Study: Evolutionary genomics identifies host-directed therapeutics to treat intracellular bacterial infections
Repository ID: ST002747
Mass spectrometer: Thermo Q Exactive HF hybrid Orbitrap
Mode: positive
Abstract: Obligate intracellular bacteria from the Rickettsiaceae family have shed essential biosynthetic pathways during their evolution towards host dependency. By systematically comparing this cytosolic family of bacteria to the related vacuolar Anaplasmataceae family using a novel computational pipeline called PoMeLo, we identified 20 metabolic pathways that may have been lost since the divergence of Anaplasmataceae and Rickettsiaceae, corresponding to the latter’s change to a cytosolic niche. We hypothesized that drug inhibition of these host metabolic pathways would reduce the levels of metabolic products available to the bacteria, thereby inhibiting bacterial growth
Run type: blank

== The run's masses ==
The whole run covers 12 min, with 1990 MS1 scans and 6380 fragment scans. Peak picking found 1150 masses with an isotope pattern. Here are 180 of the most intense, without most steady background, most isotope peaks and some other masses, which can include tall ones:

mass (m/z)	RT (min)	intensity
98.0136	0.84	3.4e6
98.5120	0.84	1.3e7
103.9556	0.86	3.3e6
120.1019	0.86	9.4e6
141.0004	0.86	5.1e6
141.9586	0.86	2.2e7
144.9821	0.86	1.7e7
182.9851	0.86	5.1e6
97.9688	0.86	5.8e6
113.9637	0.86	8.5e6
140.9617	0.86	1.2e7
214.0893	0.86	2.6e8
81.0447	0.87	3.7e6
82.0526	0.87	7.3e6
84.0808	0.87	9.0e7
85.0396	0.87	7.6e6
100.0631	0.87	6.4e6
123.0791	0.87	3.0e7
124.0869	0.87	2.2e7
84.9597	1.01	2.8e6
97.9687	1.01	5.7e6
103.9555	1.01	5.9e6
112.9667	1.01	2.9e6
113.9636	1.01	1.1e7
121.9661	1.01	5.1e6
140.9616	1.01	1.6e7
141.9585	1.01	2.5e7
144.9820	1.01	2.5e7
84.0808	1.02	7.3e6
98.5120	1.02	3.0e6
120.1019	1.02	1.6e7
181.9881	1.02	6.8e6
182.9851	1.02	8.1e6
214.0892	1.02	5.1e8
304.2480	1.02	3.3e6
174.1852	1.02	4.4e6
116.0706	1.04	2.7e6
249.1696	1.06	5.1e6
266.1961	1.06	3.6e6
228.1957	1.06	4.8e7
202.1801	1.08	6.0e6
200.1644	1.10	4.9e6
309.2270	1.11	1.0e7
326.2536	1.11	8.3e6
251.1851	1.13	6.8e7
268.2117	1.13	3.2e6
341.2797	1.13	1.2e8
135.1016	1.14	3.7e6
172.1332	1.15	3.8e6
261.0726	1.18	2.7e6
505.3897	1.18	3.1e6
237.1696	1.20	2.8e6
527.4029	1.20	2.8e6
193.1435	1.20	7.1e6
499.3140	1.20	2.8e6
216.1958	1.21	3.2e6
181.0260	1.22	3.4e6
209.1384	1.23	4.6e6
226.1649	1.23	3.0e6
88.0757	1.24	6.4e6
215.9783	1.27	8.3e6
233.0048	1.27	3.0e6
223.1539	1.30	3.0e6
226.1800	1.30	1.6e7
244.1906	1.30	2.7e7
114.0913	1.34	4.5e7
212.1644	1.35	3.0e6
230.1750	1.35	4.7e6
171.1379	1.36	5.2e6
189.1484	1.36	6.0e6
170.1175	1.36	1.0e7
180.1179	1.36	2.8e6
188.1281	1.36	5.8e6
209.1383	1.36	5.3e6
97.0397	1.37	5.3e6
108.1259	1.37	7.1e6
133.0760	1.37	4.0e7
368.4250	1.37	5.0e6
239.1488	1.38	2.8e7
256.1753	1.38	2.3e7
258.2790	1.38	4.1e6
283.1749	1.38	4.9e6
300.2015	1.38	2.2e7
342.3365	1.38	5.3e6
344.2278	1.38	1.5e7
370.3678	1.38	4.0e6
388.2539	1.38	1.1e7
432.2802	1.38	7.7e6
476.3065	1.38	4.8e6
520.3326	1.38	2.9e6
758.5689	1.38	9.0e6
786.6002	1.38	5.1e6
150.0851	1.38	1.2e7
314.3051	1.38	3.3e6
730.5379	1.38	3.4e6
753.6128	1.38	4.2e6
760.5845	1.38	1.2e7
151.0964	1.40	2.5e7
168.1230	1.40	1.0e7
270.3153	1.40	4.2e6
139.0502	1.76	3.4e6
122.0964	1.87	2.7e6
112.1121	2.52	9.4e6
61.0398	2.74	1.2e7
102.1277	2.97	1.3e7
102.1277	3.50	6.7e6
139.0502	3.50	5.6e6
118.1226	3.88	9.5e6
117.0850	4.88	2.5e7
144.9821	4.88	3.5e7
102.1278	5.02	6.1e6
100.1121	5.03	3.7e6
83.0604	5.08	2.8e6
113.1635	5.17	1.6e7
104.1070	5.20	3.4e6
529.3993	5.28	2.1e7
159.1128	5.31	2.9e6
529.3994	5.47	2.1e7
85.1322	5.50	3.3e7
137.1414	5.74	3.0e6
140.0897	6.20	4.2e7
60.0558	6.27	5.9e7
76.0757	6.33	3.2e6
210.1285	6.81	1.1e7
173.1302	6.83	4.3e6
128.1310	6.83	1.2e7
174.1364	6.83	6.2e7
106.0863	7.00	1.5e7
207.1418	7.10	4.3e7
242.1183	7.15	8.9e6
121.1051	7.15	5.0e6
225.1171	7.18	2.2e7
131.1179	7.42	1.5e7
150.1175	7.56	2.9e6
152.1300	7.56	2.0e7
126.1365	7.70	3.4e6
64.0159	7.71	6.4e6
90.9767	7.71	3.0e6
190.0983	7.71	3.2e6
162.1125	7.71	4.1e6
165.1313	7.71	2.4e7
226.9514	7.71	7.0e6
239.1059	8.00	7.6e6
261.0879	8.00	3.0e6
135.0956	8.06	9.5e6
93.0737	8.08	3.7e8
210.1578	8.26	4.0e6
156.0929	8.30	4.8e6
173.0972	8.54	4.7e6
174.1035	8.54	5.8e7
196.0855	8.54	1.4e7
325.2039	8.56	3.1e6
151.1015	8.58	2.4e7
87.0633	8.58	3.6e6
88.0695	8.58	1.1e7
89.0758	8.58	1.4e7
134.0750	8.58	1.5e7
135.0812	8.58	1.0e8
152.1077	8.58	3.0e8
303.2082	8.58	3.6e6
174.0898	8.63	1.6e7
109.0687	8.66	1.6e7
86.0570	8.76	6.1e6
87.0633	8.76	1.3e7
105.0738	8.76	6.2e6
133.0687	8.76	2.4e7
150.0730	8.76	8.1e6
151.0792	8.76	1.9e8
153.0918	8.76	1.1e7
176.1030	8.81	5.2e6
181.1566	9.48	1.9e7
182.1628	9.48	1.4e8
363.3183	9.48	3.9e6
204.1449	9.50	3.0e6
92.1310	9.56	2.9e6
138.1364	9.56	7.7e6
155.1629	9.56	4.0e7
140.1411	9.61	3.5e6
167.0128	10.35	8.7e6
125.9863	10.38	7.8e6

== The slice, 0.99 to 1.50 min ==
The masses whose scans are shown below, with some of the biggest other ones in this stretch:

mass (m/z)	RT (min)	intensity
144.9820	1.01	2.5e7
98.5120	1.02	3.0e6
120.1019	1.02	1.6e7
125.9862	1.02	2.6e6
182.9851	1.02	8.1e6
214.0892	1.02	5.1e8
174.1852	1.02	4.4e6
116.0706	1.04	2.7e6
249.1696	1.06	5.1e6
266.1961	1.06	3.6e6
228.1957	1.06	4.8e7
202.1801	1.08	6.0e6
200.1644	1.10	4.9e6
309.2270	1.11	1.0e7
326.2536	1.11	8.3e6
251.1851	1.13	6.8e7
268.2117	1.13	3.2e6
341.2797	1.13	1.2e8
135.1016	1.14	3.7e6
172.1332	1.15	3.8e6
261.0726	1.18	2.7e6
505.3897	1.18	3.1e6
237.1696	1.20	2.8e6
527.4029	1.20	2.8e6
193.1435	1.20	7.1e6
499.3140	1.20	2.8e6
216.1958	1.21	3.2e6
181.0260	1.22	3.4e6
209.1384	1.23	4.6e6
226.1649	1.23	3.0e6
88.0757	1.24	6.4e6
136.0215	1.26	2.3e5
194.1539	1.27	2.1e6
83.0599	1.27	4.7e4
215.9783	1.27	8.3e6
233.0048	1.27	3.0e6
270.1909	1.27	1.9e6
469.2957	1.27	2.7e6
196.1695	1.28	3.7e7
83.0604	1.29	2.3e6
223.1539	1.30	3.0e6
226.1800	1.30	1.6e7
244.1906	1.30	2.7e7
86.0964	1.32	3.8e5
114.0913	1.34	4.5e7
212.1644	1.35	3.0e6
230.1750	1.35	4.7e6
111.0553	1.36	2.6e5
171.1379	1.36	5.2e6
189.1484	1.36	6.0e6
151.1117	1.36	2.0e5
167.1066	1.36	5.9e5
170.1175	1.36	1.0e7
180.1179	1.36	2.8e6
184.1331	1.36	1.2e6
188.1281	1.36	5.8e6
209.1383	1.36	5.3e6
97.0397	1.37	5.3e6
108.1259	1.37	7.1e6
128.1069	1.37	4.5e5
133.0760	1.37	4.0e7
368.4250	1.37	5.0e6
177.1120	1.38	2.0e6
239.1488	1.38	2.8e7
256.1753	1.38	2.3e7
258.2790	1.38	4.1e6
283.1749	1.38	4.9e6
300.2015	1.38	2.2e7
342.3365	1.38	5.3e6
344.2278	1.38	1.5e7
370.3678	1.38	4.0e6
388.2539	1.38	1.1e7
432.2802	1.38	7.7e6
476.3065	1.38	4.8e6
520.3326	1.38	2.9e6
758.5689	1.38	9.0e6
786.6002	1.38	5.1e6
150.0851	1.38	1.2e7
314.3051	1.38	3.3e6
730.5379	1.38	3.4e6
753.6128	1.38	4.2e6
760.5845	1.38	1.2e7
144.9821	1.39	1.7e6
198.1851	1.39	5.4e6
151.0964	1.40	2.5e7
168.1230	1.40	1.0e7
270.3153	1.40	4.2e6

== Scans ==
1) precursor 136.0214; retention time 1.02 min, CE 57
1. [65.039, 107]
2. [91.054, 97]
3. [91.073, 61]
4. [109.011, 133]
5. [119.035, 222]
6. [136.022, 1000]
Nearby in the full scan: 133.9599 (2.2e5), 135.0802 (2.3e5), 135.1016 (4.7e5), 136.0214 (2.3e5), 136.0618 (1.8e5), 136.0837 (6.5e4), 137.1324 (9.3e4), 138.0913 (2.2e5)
Ion formula C7H6NS+; adduct and structure open. The spectrum may be mixed.

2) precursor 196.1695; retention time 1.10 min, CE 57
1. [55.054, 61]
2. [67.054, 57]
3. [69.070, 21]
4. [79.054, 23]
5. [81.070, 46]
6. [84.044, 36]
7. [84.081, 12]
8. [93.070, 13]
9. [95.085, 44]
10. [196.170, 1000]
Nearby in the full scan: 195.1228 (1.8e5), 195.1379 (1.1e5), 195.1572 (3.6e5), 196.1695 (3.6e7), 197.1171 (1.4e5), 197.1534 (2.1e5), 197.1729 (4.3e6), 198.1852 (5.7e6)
C12H22NO+; most likely C12H21NO as [M+H]+. No structure assigned. Confidence 0.75.
Assigned peaks: 196.170 C12H22NO+ (precursor); 95.085 C7H11+; 93.070 C7H9+; 84.081 C5H10N+; 84.044 C4H6NO+; 81.070 C6H9+; 79.054 C6H7+; 69.070 C5H9+; 67.054 C5H7+; 55.054 C4H7+
Possible structures for C12H21NO [M+H]+ (probability): 5-[(E)-oct-1-enyl]pyrrolidin-2-one, CCCCCCC=CC1CCC(=O)N1 0.16; none of these 0.84

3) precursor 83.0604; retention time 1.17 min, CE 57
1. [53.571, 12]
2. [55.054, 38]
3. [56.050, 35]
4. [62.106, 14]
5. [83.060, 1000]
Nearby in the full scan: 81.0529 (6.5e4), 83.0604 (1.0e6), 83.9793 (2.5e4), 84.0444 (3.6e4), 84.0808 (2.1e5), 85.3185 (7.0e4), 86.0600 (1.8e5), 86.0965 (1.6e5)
C4H7N2+; most likely C4H6N2 as [M+H]+. No structure assigned.

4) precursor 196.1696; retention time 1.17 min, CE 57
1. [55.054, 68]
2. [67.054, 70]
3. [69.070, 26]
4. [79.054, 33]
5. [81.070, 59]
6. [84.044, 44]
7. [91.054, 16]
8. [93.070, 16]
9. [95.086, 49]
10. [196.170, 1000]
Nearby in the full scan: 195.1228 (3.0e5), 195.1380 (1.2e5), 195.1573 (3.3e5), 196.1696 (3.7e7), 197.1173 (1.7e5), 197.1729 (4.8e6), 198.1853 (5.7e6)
C12H22NO+; most likely C12H21NO as [M+H]+. No structure assigned. Confidence 0.75.
Assigned peaks: 196.170 C12H22NO+ (precursor); 95.086 C7H11+; 93.070 C7H9+; 91.054 C7H7+; 84.044 C4H6NO+; 81.070 C6H9+; 79.054 C6H7+; 69.070 C5H9+; 67.054 C5H7+; 55.054 C4H7+
Possible structures for C12H21NO [M+H]+ (probability): 5-[(E)-oct-1-enyl]pyrrolidin-2-one, CCCCCCC=CC1CCC(=O)N1 0.16; none of these 0.84

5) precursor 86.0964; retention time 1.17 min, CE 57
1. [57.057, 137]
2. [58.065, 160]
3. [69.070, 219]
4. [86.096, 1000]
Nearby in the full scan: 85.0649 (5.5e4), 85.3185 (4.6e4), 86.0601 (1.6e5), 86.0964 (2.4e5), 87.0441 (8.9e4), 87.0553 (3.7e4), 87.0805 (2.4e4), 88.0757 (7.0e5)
Ion formula C5H12N+; adduct and structure open. Confidence 1.00.
Assigned peaks: 86.096 C5H12N+ (precursor); 69.070 C5H9+ (NH3 lost); 58.065 C3H8N+ (C2H4 lost)

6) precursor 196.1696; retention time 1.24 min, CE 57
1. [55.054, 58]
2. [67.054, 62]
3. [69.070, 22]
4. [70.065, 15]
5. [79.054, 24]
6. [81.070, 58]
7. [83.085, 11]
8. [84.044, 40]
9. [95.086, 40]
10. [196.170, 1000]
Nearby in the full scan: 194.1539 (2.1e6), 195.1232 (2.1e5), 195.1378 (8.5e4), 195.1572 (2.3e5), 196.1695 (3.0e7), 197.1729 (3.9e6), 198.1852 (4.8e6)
C12H22NO+; most likely C12H21NO as [M+H]+. No structure assigned. Confidence 0.75.
Assigned peaks: 196.170 C12H22NO+ (precursor); 95.086 C7H11+; 84.044 C4H6NO+; 83.085 C6H11+; 81.070 C6H9+; 79.054 C6H7+; 70.065 C4H8N+; 69.070 C5H9+; 67.054 C5H7+; 55.054 C4H7+
Possible structures for C12H21NO [M+H]+ (probability): 5-[(E)-oct-1-enyl]pyrrolidin-2-one, CCCCCCC=CC1CCC(=O)N1 0.17; none of these 0.83

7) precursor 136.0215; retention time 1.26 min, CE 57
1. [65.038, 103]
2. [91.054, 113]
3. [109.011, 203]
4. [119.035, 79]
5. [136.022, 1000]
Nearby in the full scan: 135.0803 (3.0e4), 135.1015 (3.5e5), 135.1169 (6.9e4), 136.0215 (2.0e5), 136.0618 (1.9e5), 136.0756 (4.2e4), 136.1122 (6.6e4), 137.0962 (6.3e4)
Ion formula C7H6NS+; adduct and structure open. Confidence 0.95.
Assigned peaks: 136.022 C7H6NS+ (precursor); 109.011 C6H5S+ (HCN lost); 65.038 C5H5+ (C2HNS lost)

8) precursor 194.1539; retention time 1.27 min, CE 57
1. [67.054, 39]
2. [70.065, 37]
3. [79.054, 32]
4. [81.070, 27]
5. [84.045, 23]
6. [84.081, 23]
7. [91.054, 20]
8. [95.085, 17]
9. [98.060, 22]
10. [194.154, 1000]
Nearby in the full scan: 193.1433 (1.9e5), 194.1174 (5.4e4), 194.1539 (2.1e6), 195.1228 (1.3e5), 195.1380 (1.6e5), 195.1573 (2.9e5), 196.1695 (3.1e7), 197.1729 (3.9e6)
C12H20NO+; most likely C12H19NO as [M+H]+. No structure assigned. Confidence 0.86.
Assigned peaks: 194.154 C12H20NO+ (precursor); 98.060 C5H8NO+ (C7H12 lost); 95.085 C7H11+ (C5H9NO lost); 91.054 C7H7+; 84.081 C5H10N+; 84.045 C4H6NO+; 81.070 C6H9+; 79.054 C6H7+; 70.065 C4H8N+; 67.054 C5H7+
Possible structures for C12H19NO [M+H]+ (probability): 1-azatricyclo[7.3.1.05,13]tridecan-2-one, O=C1CCC2CCCC3CCCN1C32 0.15; 4-methyl-9-azatricyclo[7.3.0.03,5]dodecan-8-one, CC1C2CCC(=O)N3CCCC3CC12 0.06; C=CCC1CCCC(=O)N2CCCC12 0.05; none of these 0.74

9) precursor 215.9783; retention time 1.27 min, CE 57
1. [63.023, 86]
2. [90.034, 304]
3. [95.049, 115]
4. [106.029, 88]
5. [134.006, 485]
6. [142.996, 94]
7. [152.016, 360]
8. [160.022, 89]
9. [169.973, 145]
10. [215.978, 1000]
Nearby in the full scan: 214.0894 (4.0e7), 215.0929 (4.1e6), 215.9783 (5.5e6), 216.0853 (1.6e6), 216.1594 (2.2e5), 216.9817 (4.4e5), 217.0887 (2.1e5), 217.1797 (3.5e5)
Tentative: 2-Benzothiazolesulfonic acid (C7H5NO3S2, [M+H]+), c1ccc2sc(S(=O)(=O)O)nc2c1, or a close isomer.
Assigned peaks: 215.978 C7H6NO3S2+ (precursor); 169.973 C6H4NOS2+ (CH2O2 lost); 152.016 C7H6NOS+ (O2S lost); 134.006 C7H4NS+ (H2O3S lost); 106.029 C6H4NO+; 90.034 C6H4N+

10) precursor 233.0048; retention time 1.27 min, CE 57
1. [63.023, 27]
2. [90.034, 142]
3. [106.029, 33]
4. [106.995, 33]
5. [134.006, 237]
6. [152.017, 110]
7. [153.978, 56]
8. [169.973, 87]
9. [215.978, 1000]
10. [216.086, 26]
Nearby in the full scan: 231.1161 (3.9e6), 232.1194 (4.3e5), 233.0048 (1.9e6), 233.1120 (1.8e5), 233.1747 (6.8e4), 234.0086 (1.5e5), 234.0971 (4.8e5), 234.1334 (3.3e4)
Comes out with scan 9, and together they fit one molecule, C7H5NO3S2, as [M+H]+ there and [M+NH4]+ here. C7H5NO3S2, seen as [M+NH4]+; assigned to 2-Benzothiazolesulfonic acid, O=S(=O)(O)c1nc2ccccc2s1. Confidence 0.95. Class: Benzothiazoles.
Assigned peaks: 215.978 C7H6NO3S2+ (NH3 lost); 169.973 C6H4NOS2+ (CH5NO2 lost); 153.978 C6H4NS2+ (CH5NO3 lost); 152.017 C7H6NOS+ (H3NO2S lost); 134.006 C7H4NS+; 90.034 C6H4N+
Possible structures for C7H5NO3S2 [M+NH4]+ (probability): 2-Benzothiazolesulfonic acid, O=S(=O)(O)c1nc2ccccc2s1 0.95; none of these 0.05

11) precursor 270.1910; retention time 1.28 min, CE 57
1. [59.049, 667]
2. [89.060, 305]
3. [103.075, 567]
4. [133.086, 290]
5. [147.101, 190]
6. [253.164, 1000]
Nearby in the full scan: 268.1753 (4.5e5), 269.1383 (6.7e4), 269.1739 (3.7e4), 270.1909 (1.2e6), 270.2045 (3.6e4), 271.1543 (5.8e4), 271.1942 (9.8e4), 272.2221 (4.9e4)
C11H24O6, seen as [M+NH4]+; assigned to 2,5,8,11,14-Pentaoxahexadecan-16-ol, COCCOCCOCCOCCOCCO. Confidence 0.90. Class: Organooxygen compounds.
Assigned peaks: 253.164 C11H25O6+ (NH3 lost); 147.101 C7H15O3+; 133.086 C6H13O3+; 103.075 C5H11O2+; 89.060 C4H9O2+; 59.049 C3H7O+
Possible structures for C11H24O6 [M+NH4]+ (probability): 2,5,8,11,14-Pentaoxahexadecan-16-ol, COCCOCCOCCOCCOCCO 0.90; none of these 0.10

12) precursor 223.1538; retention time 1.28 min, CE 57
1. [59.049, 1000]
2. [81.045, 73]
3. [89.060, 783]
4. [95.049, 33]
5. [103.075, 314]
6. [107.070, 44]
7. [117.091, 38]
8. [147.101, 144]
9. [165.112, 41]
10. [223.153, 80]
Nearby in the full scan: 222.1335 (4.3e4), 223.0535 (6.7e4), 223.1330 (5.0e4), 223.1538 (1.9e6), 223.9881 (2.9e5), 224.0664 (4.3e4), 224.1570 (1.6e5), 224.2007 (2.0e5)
[M+H]+ of C10H22O5; probably Tetraglyme, COCCOCCOCCOCCOC or a near isomer. Confidence 0.72.
Assigned peaks: 223.153 C10H23O5+ (precursor); 165.112 C7H17O4+ (C3H6O lost); 147.101 C7H15O3+ (C3H8O2 lost); 107.070 C4H11O3+; 103.075 C5H11O2+; 89.060 C4H9O2+; 59.049 C3H7O+
Possible structures for C10H22O5 [M+H]+ (probability): Tetraglyme, COCCOCCOCCOCCOC 0.39; CC(O)COC(C)COCCOCCO (in silico) 0.04; none of these 0.57

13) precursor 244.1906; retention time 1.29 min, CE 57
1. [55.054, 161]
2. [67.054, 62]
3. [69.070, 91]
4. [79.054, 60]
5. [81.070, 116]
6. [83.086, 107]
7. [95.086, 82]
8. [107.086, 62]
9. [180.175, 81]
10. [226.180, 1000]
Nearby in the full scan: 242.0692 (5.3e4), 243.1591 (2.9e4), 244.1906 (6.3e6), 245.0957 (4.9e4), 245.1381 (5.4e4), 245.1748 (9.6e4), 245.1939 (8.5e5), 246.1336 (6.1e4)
C13H26NO3+; most likely C13H25NO3 as [M+H]+. No structure assigned. Confidence 0.98. Class: Fatty Acyls.
Assigned peaks: 226.180 C13H24NO2+ (H2O lost); 180.175 C12H22N+ (CH2O2 + H2O lost); 107.086 C8H11+; 95.086 C7H11+; 83.086 C6H11+; 81.070 C6H9+; 79.054 C6H7+; 69.070 C5H9+; 67.054 C5H7+; 55.054 C4H7+
Possible structures for C13H25NO3 [M+H]+ (probability): 13-amino-13-oxotridecanoic acid, NC(=O)CCCCCCCCCCCC(=O)O (in silico) 0.21; none of these 0.79

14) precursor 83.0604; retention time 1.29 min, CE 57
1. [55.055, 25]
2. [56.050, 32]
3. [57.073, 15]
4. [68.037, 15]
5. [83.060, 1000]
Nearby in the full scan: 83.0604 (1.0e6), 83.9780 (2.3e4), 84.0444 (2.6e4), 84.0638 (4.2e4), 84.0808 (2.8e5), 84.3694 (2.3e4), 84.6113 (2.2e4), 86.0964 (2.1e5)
C4H7N2+; most likely C4H6N2 as [M+H]+. No structure assigned. Confidence 0.85.
Assigned peaks: 83.060 C4H7N2+ (precursor); 56.050 C3H6N+ (HCN lost)
Possible structures for C4H6N2 [M+H]+ (probability): Fomepizole, Cc1cn[nH]c1 0.18; 1-Methylimidazole, Cn1ccnc1 0.10; 4-methylimidazole, Cc1cnc[nH]1 0.09; none of these 0.63

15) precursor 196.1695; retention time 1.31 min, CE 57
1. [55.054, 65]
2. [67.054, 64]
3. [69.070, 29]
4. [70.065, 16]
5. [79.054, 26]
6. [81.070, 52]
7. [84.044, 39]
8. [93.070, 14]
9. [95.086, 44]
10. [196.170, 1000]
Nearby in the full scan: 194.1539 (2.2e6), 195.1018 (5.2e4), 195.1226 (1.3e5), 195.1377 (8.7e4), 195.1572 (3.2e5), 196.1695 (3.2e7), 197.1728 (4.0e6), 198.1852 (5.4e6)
C12H22NO+; most likely C12H21NO as [M+H]+. No structure assigned. Confidence 0.75.
Assigned peaks: 196.170 C12H22NO+ (precursor); 95.086 C7H11+; 93.070 C7H9+; 84.044 C4H6NO+; 81.070 C6H9+; 79.054 C6H7+; 70.065 C4H8N+; 69.070 C5H9+; 67.054 C5H7+; 55.054 C4H7+
Possible structures for C12H21NO [M+H]+ (probability): 5-[(E)-oct-1-enyl]pyrrolidin-2-one, CCCCCCC=CC1CCC(=O)N1 0.16; none of these 0.84

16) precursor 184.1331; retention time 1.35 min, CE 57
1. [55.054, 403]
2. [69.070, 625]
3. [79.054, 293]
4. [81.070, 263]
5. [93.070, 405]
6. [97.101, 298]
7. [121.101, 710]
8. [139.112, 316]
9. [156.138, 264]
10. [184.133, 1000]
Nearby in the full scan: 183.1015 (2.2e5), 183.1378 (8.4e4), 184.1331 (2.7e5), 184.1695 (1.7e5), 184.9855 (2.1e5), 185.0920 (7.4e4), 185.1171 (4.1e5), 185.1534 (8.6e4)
Ion formula C10H18NO2+; adduct and structure open. Confidence 1.00.
Assigned peaks: 184.133 C10H18NO2+ (precursor); 156.138 C9H18NO+ (CO lost); 139.112 C9H15O+ (CH3NO lost); 121.101 C9H13+ (CH5NO2 lost); 97.101 C7H13+ (C3H5NO2 lost); 93.070 C7H9+ (C3H9NO2 lost); 81.070 C6H9+; 79.054 C6H7+; 69.070 C5H9+; 55.054 C4H7+

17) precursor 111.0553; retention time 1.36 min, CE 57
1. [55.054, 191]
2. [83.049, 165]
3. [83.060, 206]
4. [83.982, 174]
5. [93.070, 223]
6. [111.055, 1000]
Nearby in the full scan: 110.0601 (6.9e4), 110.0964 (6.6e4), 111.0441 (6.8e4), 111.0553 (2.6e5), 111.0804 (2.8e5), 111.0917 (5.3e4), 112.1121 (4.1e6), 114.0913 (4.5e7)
C5H7N2O+; most likely C5H6N2O as [M+H]+. No structure assigned. The spectrum may be mixed.

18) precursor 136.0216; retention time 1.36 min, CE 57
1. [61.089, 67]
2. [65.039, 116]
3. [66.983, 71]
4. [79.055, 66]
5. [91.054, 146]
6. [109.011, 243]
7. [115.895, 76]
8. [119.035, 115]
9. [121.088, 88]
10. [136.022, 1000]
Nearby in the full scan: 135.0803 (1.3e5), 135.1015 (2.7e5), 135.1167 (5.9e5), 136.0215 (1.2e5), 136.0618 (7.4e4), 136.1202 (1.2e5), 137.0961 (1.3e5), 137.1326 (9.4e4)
Ion formula C7H6NS+; adduct and structure open. The spectrum may be mixed.

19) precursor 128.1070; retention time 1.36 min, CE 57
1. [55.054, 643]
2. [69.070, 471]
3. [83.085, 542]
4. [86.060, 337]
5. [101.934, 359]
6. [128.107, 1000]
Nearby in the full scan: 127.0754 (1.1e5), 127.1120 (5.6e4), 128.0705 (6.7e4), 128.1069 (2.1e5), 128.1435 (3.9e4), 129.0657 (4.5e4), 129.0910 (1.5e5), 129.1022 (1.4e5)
Ion formula C7H14NO+; adduct and structure open. Confidence 1.00.
Assigned peaks: 128.107 C7H14NO+ (precursor); 86.060 C4H8NO+ (C3H6 lost); 83.085 C6H11+ (CH3NO lost); 69.070 C5H9+ (C2H5NO lost); 55.054 C4H7+ (C3H7NO lost)

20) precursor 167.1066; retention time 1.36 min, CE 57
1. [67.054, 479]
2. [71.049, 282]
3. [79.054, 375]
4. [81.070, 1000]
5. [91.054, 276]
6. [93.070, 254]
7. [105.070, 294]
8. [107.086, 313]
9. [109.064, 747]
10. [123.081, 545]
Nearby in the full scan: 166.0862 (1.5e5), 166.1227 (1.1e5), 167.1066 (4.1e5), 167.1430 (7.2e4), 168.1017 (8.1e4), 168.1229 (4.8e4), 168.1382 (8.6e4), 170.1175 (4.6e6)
Ion formula C10H15O2+; adduct and structure open. Confidence 0.99.
Assigned peaks: 123.081 C8H11O+ (C2H4O lost); 109.064 C7H9O+ (C3H6O lost); 107.086 C8H11+ (C2H4O2 lost); 105.070 C8H9+ (C2H6O2 lost); 93.070 C7H9+ (C3H6O2 lost); 91.054 C7H7+ (C3H8O2 lost); 81.070 C6H9+ (C4H6O2 lost); 79.054 C6H7+ (C4H8O2 lost); 71.049 C4H7O+ (C6H8O lost); 67.054 C5H7+

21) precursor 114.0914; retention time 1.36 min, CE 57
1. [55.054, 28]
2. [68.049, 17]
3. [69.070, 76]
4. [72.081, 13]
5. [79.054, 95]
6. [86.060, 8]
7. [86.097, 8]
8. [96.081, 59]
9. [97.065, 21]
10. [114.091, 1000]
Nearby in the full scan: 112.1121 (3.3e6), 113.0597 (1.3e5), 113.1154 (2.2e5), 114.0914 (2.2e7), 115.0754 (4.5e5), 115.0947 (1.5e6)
Ion formula C6H12NO+; adduct and structure open. Confidence 1.00.
Assigned peaks: 114.091 C6H12NO+ (precursor); 97.065 C6H9O+ (NH3 lost); 96.081 C6H10N+ (H2O lost); 86.097 C5H12N+ (CO lost); 86.060 C4H8NO+ (C2H4 lost); 79.054 C6H7+ (H2O + NH3 lost); 72.081 C4H10N+ (C2H2O lost); 69.070 C5H9+ (CH3NO lost); 68.049 C4H6N+ (C2H6O lost); 55.054 C4H7+ (C2H5NO lost)

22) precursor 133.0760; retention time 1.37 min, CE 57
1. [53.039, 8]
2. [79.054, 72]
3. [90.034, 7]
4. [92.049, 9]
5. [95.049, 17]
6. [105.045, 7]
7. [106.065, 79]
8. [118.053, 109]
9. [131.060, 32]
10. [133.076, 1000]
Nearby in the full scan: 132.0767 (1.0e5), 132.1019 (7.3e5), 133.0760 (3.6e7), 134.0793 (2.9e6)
Ion formula C8H9N2+; adduct and structure open. Confidence 1.00.
Assigned peaks: 133.076 C8H9N2+ (precursor); 118.053 C7H6N2+•; 106.065 C7H8N+ (HCN lost); 105.045 C6H5N2+ (C2H4 lost); 92.049 C6H6N+ (C2H3N lost); 90.034 C6H4N+ (C2H5N lost); 79.054 C6H7+ (C2H2N2 lost); 53.039 C4H5+ (C4H4N2 lost)

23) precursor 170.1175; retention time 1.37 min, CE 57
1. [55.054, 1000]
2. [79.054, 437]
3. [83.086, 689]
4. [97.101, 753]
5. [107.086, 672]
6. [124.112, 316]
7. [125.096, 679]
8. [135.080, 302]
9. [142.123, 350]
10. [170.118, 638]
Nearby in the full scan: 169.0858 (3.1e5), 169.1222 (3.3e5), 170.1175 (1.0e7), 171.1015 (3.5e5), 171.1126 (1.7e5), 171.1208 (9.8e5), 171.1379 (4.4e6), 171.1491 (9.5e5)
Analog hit: Azelaic acid | O=C(O)CCCCCCCC(=O)O | [M+H-H2O]+ | delta -0.9840 | +HN -O. That gives C9H16NO2+. Likely change: O replaced by NH (such as acid to amide). The formula is firmer than the structure.
Assigned peaks: 170.118 C9H16NO2+ (precursor); 135.080 C9H11O+ (H2O + NH3 lost); 125.096 C8H13O+ (CH3NO lost); 124.112 C8H14N+ (CH2O2 lost); 107.086 C8H11+ (CH5NO2 lost); 97.101 C7H13+ (C2H3NO2 lost); 83.086 C6H11+ (C3H5NO2 lost); 79.054 C6H7+ (C3H9NO2 lost); 55.054 C4H7+

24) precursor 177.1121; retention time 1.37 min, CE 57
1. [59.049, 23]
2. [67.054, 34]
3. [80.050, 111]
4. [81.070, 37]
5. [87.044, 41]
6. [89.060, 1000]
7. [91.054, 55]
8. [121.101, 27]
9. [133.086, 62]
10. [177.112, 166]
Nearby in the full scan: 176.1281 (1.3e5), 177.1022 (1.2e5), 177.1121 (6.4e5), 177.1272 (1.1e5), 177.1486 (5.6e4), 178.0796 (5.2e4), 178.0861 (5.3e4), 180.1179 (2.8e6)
Ion formula C8H17O4+; adduct and structure open. Confidence 1.00.
Assigned peaks: 177.112 C8H17O4+ (precursor); 133.086 C6H13O3+ (C2H4O lost); 91.054 C7H7+; 89.060 C4H9O2+ (C4H8O2 lost); 87.044 C4H7O2+ (C4H10O2 lost)

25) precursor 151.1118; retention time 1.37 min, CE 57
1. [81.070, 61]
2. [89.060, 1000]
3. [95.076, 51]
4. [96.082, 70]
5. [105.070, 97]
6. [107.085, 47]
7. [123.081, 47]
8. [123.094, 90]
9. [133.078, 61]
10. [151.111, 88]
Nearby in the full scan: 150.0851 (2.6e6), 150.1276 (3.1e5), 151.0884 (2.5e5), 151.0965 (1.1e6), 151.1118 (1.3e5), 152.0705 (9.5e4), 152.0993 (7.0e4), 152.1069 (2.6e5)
Ion formula C10H15O+; adduct and structure open. The spectrum may be mixed.

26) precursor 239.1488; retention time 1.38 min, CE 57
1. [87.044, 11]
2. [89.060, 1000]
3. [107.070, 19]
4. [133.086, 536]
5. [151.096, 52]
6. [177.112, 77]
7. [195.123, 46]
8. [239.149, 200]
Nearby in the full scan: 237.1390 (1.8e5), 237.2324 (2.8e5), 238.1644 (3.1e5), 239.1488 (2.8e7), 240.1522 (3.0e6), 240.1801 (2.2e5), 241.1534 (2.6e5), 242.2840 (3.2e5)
Ion formula C10H23O6+; adduct and structure open. Confidence 1.00. Class: Organooxygen compounds.
Assigned peaks: 239.149 C10H23O6+ (precursor); 195.123 C8H19O5+ (C2H4O lost); 177.112 C8H17O4+ (C2H6O2 lost); 151.096 C6H15O4+ (C4H8O2 lost); 133.086 C6H13O3+; 89.060 C4H9O2+

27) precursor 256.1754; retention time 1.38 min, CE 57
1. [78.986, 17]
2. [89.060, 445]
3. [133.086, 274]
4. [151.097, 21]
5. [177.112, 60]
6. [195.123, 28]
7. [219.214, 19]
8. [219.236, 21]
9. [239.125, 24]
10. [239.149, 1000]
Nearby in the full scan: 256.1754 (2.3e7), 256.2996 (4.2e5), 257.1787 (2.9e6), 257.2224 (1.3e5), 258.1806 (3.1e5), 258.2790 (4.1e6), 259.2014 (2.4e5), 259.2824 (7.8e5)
C10H22O6, seen as [M+NH4]+; assigned to pentaethylene glycol, OCCOCCOCCOCCOCCO. Confidence 0.90. Class: Organooxygen compounds.
Assigned peaks: 239.149 C10H23O6+ (NH3 lost); 177.112 C8H17O4+; 133.086 C6H13O3+; 89.060 C4H9O2+
Possible structures for C10H22O6 [M+NH4]+ (probability): pentaethylene glycol, OCCOCCOCCOCCOCCO 0.90; none of these 0.10

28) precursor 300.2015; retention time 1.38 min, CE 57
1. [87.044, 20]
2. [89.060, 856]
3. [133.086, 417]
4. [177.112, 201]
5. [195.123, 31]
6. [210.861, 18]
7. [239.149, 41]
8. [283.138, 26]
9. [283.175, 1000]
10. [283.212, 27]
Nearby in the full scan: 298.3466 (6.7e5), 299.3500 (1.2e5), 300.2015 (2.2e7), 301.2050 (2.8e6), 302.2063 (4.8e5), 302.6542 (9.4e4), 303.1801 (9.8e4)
C12H26O7, seen as [M+NH4]+; assigned to Hexaethylene glycol, OCCOCCOCCOCCOCCOCCO. Confidence 0.94. Class: Organooxygen compounds.
Assigned peaks: 283.175 C12H27O7+ (NH3 lost); 239.149 C10H23O6+ (C2H7NO lost); 133.086 C6H13O3+; 89.060 C4H9O2+
Possible structures for C12H26O7 [M+NH4]+ (probability): Hexaethylene glycol, OCCOCCOCCOCCOCCOCCO 0.94; none of these 0.06

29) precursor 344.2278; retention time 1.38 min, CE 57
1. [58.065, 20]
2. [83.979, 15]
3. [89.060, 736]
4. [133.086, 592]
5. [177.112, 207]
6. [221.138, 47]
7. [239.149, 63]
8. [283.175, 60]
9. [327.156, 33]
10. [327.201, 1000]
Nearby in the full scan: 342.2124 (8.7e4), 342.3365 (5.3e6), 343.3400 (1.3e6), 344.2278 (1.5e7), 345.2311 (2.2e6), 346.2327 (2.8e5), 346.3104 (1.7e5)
Likely heptaethylene glycol, OCCOCCOCCOCCOCCOCCOCCO (C14H30O8, [M+NH4]+). Confidence 0.71. Class: Organooxygen compounds.
Assigned peaks: 327.201 C14H31O8+ (NH3 lost); 283.175 C12H27O7+ (C2H7NO lost); 239.149 C10H23O6+; 177.112 C8H17O4+; 133.086 C6H13O3+; 89.060 C4H9O2+
Possible structures for C14H30O8 [M+NH4]+ (probability): heptaethylene glycol, OCCOCCOCCOCCOCCOCCOCCO 0.71; none of these 0.29

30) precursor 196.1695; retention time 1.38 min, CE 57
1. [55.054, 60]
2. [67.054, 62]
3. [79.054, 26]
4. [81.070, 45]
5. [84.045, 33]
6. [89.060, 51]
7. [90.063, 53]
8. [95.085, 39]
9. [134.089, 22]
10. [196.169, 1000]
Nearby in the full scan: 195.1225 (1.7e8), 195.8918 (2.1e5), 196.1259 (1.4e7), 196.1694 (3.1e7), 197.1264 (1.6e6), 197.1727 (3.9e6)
C12H22NO+; most likely C12H21NO as [M+H]+. No structure assigned. Confidence 0.72.
Assigned peaks: 196.169 C12H22NO+ (precursor); 95.085 C7H11+; 84.045 C4H6NO+; 81.070 C6H9+; 79.054 C6H7+; 67.054 C5H7+; 55.054 C4H7+
Possible structures for C12H21NO [M+H]+ (probability): 5-[(E)-oct-1-enyl]pyrrolidin-2-one, CCCCCCC=CC1CCC(=O)N1 0.16; none of these 0.84

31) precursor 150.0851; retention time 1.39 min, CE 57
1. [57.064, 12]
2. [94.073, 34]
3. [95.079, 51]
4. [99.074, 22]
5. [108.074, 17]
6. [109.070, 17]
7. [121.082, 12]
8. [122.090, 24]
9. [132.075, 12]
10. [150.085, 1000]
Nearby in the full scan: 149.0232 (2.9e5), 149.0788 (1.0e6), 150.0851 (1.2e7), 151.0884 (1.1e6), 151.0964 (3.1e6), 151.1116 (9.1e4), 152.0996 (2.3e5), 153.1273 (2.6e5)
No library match. Formula: undetermined. Precursor loses H2O to 132.075, CO to 122.090, C2H2O to 108.074.

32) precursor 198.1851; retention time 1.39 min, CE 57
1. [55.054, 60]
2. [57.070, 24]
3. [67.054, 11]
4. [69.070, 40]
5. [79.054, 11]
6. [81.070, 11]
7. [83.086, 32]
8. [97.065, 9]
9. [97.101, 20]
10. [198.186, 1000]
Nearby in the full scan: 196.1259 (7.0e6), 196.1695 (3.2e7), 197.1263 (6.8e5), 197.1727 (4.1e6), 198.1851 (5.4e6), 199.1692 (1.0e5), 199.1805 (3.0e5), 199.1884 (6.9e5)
Ion formula C12H24NO+; adduct and structure open. Confidence 1.00.
Assigned peaks: 198.186 C12H24NO+ (precursor); 97.101 C7H13+; 97.065 C6H9O+; 83.086 C6H11+; 81.070 C6H9+; 79.054 C6H7+; 69.070 C5H9+; 67.054 C5H7+; 57.070 C4H9+; 55.054 C4H7+
Possible structures (probability): Azacyclotridecan-2-one, O=C1CCCCCCCCCCCN1 as [M+H]+ 0.46; 5-aminododecanoic acid, CCCCCCCC(N)CCCC(=O)O as [M+H-H2O]+ 0.03; none of these 0.51

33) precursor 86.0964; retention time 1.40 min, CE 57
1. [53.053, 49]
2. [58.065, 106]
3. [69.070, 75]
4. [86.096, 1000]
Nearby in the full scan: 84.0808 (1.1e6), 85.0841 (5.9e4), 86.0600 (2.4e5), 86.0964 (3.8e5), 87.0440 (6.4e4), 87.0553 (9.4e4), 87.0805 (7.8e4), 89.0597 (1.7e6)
Ion formula C5H12N+; adduct and structure open. May be an in-source fragment. Confidence 1.00.
Assigned peaks: 86.096 C5H12N+ (precursor); 69.070 C5H9+ (NH3 lost); 58.065 C3H8N+ (C2H4 lost)

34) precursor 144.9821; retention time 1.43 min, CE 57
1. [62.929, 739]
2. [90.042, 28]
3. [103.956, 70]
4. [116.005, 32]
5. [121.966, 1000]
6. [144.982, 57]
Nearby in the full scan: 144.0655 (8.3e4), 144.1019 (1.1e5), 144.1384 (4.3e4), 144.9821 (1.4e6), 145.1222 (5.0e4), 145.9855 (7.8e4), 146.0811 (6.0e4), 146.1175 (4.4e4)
Reads as inorganic or metal-containing ion. Confidence 0.80.

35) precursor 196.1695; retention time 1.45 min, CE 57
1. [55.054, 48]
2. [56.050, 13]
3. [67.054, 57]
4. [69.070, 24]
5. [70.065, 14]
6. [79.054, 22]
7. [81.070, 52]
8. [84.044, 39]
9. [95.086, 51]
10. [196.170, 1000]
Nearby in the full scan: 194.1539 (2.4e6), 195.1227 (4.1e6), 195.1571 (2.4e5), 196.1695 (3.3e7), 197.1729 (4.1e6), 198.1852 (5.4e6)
C12H22NO+; most likely C12H21NO as [M+H]+. No structure assigned. Confidence 0.74.
Assigned peaks: 196.170 C12H22NO+ (precursor); 95.086 C7H11+; 84.044 C4H6NO+; 81.070 C6H9+; 79.054 C6H7+; 70.065 C4H8N+; 69.070 C5H9+; 67.054 C5H7+; 56.050 C3H6N+; 55.054 C4H7+
Possible structures for C12H21NO [M+H]+ (probability): 5-[(E)-oct-1-enyl]pyrrolidin-2-one, CCCCCCC=CC1CCC(=O)N1 0.16; none of these 0.84

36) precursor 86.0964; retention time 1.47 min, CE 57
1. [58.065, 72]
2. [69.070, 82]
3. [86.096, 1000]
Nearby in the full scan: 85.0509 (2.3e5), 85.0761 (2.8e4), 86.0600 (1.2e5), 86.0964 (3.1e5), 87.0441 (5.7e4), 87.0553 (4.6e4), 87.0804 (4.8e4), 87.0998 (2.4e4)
Ion formula C5H12N+; adduct and structure open. May be an in-source fragment. Confidence 1.00.
Assigned peaks: 86.096 C5H12N+ (precursor); 69.070 C5H9+ (NH3 lost); 58.065 C3H8N+ (C2H4 lost)

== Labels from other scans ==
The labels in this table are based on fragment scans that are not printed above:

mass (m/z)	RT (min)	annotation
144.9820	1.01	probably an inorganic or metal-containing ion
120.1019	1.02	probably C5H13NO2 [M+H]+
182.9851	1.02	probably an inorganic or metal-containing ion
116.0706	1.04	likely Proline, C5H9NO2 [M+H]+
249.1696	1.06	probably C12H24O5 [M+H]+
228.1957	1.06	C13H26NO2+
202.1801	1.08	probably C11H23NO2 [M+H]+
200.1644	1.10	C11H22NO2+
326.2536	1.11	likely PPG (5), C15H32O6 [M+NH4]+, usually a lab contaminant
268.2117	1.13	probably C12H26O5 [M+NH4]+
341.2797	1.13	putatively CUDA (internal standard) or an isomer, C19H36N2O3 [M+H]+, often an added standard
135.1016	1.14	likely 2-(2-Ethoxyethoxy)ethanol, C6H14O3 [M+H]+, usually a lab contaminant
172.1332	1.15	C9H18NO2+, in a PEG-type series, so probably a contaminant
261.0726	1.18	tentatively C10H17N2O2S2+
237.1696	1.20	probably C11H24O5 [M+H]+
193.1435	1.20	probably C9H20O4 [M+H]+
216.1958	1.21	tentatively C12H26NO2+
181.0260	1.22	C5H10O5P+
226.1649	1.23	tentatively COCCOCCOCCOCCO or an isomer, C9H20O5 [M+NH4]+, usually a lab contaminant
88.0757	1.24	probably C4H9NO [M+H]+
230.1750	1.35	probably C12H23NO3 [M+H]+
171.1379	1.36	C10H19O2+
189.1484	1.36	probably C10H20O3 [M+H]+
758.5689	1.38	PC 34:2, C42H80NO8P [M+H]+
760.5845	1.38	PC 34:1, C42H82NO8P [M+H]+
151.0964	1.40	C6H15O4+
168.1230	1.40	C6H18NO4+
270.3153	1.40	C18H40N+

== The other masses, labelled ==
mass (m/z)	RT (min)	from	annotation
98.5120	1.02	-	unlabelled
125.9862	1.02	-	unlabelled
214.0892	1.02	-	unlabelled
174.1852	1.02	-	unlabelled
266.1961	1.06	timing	probably [M+NH4]+ of the molecule that gives 249.1696 (C12H24O5)
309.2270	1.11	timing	probably [M+H]+ of the molecule that gives 326.2536 (likely PPG (5)), usually a lab contaminant
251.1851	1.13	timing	probably [M+H]+ of the molecule that gives 268.2117 (C12H26O5)
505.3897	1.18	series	likely a PEG-type polymer or detergent, in a series with steps of C2H4O
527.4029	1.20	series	likely a PEG-type polymer or detergent, in a series with steps of C2H4O
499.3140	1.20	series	likely a PEG-type polymer or detergent, in a series with steps of C2H4O
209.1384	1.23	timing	probably [M+H]+ of the molecule that gives 226.1649 (tentatively COCCOCCOCCOCCO or an isomer), usually a lab contaminant
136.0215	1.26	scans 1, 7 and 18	probably C7H6NS+ (the spectrum may be mixed)
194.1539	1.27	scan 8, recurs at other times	probably C12H19NO [M+H]+ (perhaps background, or a peak's tail)
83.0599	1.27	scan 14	probably C4H6N2 [M+H]+
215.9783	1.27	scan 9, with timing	probably [M+H]+ of the molecule that gives 233.0048 (2-Benzothiazolesulfonic acid), usually a lab contaminant
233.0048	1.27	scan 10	2-Benzothiazolesulfonic acid, C7H5NO3S2 [M+NH4]+, usually a lab contaminant
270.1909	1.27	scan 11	2,5,8,11,14-Pentaoxahexadecan-16-ol, C11H24O6 [M+NH4]+, usually a lab contaminant
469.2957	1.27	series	likely a PEG-type polymer or detergent, in a series with steps of C2H4O
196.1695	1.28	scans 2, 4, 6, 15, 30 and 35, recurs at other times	probably C12H21NO [M+H]+ (perhaps background, or a peak's tail)
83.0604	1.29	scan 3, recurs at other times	probably C4H6N2 [M+H]+ (perhaps background, or a peak's tail)
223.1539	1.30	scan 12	likely Tetraglyme or an isomer, C10H22O5 [M+H]+, usually a lab contaminant
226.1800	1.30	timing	probably [M+H-H2O]+ of the molecule that gives 244.1906 (C13H25NO3)
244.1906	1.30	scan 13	probably C13H25NO3 [M+H]+
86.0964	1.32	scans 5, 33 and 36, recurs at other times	C5H12N+ (perhaps background, or a peak's tail)
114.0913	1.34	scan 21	C6H12NO+
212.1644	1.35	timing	probably [M+H-H2O]+ of the molecule that gives 230.1750 (C12H23NO3)
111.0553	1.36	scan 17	probably C5H6N2O [M+H]+ (the spectrum may be mixed)
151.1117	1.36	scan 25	probably C10H15O+ (the spectrum may be mixed)
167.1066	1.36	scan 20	C10H15O2+
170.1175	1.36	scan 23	C9H16NO2+
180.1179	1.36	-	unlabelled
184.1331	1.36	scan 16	C10H18NO2+
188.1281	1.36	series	likely a PEG-type polymer or detergent, in a series with steps of C2H4O
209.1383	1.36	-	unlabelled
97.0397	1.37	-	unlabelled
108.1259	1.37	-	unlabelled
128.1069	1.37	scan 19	C7H14NO+, in a PEG-type series, so probably a contaminant
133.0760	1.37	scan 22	C8H9N2+
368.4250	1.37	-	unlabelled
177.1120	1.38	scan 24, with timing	C8H17O4+, probably an in-source fragment of the molecule that gives 344.2278 (likely heptaethylene glycol), usually a lab contaminant
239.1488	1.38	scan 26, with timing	probably [M+H]+ of the molecule that gives 256.1753 (pentaethylene glycol), usually a lab contaminant
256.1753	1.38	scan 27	pentaethylene glycol, C10H22O6 [M+NH4]+, usually a lab contaminant
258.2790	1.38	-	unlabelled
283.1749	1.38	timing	probably [M+H]+ of the molecule that gives 300.2015 (Hexaethylene glycol), usually a lab contaminant
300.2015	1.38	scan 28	Hexaethylene glycol, C12H26O7 [M+NH4]+, usually a lab contaminant
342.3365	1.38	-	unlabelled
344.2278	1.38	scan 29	likely heptaethylene glycol, C14H30O8 [M+NH4]+, usually a lab contaminant
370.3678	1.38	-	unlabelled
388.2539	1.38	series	likely a PEG-type polymer or detergent, in a series with steps of C2H4O
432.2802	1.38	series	likely a PEG-type polymer or detergent, in a series with steps of C2H4O
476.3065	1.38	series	likely a PEG-type polymer or detergent, in a series with steps of C2H4O
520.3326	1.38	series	likely a PEG-type polymer or detergent, in a series with steps of C2H4O
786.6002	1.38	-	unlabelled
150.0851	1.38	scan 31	unlabelled
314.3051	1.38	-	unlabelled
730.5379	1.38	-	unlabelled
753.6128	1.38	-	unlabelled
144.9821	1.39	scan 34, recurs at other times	probably an inorganic or metal-containing ion (perhaps background, or a peak's tail)
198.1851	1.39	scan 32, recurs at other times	C12H24NO+ (perhaps background, or a peak's tail)

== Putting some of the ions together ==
- At 1.06 min, 2 masses probably come from one molecule, C12H24O5: 249.1696 [M+H]+ and 266.1961 [M+NH4]+.
- At 1.11 min, 2 masses probably come from one molecule, likely PPG (5) (C15H32O6), usually a lab contaminant: 326.2536 [M+NH4]+ and 309.2270 [M+H]+.
- At 1.13 min, 2 masses probably come from one molecule, C12H26O5: 268.2117 [M+NH4]+ and 251.1851 [M+H]+.
- At 1.23 min, 2 masses probably come from one molecule, tentatively COCCOCCOCCOCCO or an isomer (C9H20O5), usually a lab contaminant: 226.1649 [M+NH4]+ and 209.1384 [M+H]+.
- At 1.27 min, 2 masses probably come from one molecule, 2-Benzothiazolesulfonic acid (C7H5NO3S2), usually a lab contaminant: 233.0048 [M+NH4]+ and 215.9783 [M+H]+.
- At 1.30 min, 2 masses probably come from one molecule, C13H25NO3: 244.1906 [M+H]+ and 226.1800 [M+H-H2O]+.
- At 1.35 min, 2 masses probably come from one molecule, C12H23NO3: 230.1750 [M+H]+ and 212.1644 [M+H-H2O]+.
- At 1.38 min, 2 masses probably come from one molecule, pentaethylene glycol (C10H22O6), usually a lab contaminant: 256.1753 [M+NH4]+ and 239.1488 [M+H]+.
- At 1.38 min, 2 masses probably come from one molecule, Hexaethylene glycol (C12H26O7), usually a lab contaminant: 300.2015 [M+NH4]+ and 283.1749 [M+H]+.
- At 1.38 min, 2 masses probably come from one molecule, likely heptaethylene glycol (C14H30O8), usually a lab contaminant: 344.2278 [M+NH4]+ and 177.1120 fragment.